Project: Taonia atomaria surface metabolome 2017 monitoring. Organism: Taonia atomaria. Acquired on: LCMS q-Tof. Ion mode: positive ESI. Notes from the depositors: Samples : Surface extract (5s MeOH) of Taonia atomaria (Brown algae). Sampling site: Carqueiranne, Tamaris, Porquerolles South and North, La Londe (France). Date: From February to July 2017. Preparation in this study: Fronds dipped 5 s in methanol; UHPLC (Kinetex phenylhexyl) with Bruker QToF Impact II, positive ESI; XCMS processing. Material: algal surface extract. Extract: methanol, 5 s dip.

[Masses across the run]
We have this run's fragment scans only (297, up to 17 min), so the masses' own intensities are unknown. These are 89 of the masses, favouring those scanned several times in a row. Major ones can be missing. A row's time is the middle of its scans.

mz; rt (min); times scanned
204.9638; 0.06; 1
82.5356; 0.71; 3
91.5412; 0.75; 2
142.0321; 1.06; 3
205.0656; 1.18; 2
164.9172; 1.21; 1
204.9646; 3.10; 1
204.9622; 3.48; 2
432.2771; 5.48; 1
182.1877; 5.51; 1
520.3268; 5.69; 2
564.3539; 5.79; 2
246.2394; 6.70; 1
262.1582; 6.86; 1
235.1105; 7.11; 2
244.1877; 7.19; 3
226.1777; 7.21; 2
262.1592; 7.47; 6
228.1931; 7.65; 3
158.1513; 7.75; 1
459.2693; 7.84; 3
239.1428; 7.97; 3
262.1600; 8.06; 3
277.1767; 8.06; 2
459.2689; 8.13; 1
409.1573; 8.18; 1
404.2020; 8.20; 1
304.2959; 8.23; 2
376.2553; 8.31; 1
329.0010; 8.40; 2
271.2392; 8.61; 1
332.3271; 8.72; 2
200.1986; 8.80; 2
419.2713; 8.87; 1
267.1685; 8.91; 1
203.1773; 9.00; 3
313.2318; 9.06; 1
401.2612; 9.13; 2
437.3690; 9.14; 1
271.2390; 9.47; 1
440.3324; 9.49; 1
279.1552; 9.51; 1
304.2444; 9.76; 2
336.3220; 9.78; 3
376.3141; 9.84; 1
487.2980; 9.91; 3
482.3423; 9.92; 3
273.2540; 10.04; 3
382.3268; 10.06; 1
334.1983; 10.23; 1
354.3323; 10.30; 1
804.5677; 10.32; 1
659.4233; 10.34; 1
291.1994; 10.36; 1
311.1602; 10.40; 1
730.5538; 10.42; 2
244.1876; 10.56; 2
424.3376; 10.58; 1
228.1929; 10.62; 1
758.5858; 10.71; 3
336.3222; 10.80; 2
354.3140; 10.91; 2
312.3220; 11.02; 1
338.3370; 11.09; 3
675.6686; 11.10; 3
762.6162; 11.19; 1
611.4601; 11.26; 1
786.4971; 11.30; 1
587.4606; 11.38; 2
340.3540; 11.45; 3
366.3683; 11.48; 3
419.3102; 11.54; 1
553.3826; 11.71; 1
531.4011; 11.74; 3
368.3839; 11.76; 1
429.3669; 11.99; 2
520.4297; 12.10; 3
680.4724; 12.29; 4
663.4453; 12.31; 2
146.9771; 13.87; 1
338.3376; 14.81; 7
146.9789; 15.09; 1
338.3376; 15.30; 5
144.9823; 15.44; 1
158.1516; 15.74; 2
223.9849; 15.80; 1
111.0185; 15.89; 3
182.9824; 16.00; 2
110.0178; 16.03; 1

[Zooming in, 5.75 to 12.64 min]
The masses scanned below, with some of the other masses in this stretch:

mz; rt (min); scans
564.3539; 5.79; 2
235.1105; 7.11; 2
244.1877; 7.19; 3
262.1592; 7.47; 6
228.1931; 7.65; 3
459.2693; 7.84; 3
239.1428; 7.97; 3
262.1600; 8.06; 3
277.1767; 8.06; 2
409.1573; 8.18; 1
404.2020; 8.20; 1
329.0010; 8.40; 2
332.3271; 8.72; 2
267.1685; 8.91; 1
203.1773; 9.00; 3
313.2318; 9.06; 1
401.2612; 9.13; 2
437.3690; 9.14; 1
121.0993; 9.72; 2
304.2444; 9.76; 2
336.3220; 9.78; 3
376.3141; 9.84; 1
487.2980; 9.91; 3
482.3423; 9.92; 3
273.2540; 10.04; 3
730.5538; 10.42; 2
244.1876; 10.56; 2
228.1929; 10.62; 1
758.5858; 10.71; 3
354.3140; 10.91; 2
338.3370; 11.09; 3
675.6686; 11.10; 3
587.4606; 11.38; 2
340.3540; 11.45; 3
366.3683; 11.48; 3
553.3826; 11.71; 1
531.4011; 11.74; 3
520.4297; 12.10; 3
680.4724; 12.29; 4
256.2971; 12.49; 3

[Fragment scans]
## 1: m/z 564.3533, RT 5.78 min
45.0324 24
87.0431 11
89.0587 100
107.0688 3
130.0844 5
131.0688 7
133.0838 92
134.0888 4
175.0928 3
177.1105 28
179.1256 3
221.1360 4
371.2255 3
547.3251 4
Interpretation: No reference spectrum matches. No confident formula. Low-mass fragments fit 89.0587 C4H9O2+, 87.0431 C4H7O2+.

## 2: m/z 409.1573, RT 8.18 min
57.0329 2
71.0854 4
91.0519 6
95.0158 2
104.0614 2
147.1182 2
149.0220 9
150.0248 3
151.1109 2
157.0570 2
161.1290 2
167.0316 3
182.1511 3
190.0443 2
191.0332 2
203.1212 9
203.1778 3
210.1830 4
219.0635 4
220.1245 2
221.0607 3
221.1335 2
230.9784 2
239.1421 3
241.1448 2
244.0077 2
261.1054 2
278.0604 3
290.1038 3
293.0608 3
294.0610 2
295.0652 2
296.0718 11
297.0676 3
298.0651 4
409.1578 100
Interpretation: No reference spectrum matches. No confident formula. Low-mass fragments fit 71.0854 C5H11+, 57.0329 C3H5O+.

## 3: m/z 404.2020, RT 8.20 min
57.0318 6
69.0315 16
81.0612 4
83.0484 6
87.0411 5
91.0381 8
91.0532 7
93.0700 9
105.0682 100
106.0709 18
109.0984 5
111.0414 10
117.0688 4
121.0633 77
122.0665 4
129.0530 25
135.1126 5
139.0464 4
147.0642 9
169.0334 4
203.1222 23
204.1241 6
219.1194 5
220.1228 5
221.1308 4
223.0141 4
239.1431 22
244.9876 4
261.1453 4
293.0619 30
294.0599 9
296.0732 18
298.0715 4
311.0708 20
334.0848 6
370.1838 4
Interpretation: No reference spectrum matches. No confident formula. Low-mass fragments fit 93.0700 C7H9+, 91.0532 C7H7+, 91.0381 C3H7O3+.

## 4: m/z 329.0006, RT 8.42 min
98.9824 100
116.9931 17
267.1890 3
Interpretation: Tentative composition C10H14KN2O4S2+. A better scan would help confirm this. Much of the strong signal is not assigned to this ion.

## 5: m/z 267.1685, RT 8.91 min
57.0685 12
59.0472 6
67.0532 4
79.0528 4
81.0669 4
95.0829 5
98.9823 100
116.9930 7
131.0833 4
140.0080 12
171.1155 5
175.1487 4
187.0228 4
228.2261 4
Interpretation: Tentative composition C12H28O4P+. The call may need more than this one scan. Much of the strong signal is not assigned to this ion.

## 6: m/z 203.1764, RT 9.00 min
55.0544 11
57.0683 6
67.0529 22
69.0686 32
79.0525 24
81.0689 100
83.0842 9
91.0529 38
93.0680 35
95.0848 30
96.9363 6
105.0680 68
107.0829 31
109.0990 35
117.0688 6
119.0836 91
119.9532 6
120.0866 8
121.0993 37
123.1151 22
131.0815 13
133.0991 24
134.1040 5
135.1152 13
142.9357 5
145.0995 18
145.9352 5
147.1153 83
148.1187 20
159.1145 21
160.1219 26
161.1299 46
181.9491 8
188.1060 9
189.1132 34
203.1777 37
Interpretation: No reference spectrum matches. No confident formula. Losses from the precursor: C3H6 to 161.1299, C4H8 to 147.1153, C5H8 to 135.1152. Low-mass fragments fit 131.0815 C5H11N2O2+, 95.0848 C7H11+, 81.0689 C6H9+, 55.0544 C4H7+.

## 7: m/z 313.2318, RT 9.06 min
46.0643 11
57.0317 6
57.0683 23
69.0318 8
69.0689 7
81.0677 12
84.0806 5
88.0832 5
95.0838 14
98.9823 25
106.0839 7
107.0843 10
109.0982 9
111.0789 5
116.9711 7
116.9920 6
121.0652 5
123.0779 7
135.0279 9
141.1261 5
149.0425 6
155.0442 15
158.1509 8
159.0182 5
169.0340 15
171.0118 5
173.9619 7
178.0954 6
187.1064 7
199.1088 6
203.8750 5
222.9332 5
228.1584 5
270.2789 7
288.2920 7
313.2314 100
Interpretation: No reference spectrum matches. No confident formula. Low-mass fragments fit 84.0806 C5H10N+, 69.0689 C5H9+, 46.0643 C2H8N+.

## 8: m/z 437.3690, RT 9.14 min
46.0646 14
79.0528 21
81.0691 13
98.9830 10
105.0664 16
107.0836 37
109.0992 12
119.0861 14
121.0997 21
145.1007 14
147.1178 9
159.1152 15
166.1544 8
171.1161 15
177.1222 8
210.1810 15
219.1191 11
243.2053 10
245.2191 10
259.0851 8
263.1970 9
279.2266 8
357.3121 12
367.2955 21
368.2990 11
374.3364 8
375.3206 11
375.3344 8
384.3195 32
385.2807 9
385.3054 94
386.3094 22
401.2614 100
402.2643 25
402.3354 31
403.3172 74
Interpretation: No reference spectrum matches. No confident formula. Losses from the precursor: H2O + NH3 to 402.3354. Low-mass fragments fit 171.1161 C13H15+, 145.1007 C11H13+, 119.0861 C9H11+, 81.0691 C6H9+, 46.0646 C2H8N+.

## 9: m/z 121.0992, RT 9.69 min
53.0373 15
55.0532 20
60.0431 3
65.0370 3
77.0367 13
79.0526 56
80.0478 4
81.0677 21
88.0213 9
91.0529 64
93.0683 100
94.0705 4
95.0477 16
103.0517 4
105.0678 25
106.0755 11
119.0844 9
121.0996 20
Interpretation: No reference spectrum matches. No confident formula. Losses from the precursor: C2H4 to 93.0683, C3H6 to 79.0526, C5H8 to 53.0373. Low-mass fragments fit 55.0532 C4H7+.

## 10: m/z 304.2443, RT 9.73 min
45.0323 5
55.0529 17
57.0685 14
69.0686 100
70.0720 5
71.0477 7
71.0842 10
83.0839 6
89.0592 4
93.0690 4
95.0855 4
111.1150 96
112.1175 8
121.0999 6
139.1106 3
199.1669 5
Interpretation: Tentative composition C16H34NO4+. A better scan would help confirm this.

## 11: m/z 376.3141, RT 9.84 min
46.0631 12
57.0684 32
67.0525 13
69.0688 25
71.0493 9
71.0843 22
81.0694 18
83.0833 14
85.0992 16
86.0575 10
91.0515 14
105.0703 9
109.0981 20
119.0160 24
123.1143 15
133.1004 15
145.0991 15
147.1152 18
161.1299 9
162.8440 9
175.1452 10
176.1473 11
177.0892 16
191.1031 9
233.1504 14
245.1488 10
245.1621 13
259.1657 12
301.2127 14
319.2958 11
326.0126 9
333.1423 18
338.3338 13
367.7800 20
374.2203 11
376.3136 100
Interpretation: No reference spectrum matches. No confident formula. Low-mass fragments fit 133.1004 C10H13+, 105.0703 C8H9+, 81.0694 C6H9+, 71.0493 C4H7O+.

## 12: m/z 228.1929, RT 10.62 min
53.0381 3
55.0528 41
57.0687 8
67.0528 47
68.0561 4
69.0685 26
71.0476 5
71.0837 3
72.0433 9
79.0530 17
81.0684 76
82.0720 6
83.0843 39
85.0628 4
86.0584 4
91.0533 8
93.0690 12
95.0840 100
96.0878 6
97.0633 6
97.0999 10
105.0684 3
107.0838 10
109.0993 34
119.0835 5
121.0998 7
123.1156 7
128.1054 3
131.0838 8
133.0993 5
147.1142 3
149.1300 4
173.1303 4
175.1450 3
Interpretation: The ion is C13H26NO2+. A better scan would help confirm this.

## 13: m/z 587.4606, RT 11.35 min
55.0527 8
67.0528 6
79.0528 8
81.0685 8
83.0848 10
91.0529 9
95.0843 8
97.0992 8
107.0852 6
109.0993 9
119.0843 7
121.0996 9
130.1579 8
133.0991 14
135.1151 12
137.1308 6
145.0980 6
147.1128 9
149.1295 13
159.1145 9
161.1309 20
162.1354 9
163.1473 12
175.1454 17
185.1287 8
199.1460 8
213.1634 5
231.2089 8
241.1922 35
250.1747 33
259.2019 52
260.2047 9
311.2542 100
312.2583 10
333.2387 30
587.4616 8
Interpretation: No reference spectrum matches. No confident formula. Low-mass fragments fit 163.1473 C12H19+, 147.1128 C6H15N2O2+, 107.0852 C8H11+, 83.0848 C6H11+.

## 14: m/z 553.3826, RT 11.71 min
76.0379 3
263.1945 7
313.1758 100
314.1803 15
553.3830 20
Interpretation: Tentative composition C30H58NaO5S+. This ion alone may not settle the call. Much of the strong signal is not assigned to this ion.

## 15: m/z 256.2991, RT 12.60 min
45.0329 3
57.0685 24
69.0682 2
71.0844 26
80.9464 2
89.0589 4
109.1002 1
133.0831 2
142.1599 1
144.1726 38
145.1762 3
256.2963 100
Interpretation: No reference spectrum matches. No confident formula. Low-mass fragments fit 45.0329 C2H5O+.

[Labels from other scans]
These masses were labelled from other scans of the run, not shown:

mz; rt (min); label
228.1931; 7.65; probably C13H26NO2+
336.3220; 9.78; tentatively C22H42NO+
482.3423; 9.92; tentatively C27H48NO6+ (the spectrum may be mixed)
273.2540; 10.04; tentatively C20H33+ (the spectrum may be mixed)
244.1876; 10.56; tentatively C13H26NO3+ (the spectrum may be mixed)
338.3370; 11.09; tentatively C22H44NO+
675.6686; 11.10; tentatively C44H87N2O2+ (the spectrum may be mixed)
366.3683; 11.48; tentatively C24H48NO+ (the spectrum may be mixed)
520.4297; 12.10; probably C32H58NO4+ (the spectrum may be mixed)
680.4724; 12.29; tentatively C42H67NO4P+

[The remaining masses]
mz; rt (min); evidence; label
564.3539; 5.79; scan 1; no label
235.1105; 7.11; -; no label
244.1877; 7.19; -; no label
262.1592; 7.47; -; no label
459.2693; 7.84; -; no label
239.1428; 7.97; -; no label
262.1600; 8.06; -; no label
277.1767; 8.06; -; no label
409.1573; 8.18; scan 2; no label
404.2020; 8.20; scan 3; no label
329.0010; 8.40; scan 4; tentatively C10H14KN2O4S2+ (the spectrum may be mixed)
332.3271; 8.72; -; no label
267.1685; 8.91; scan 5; tentatively C12H28O4P+ (the spectrum may be mixed)
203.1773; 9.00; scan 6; no label
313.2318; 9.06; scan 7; no label
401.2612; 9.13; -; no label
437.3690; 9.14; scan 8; no label
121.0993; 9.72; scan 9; no label
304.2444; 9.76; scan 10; tentatively C16H34NO4+
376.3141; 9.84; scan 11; no label
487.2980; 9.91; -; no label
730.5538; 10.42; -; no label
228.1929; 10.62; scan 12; probably C13H26NO2+
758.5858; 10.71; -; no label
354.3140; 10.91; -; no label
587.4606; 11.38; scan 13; no label
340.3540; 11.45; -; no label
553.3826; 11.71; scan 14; tentatively C30H58NaO5S+ (the spectrum may be mixed)
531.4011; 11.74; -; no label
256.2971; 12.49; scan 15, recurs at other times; no label (perhaps background, or a peak's tail)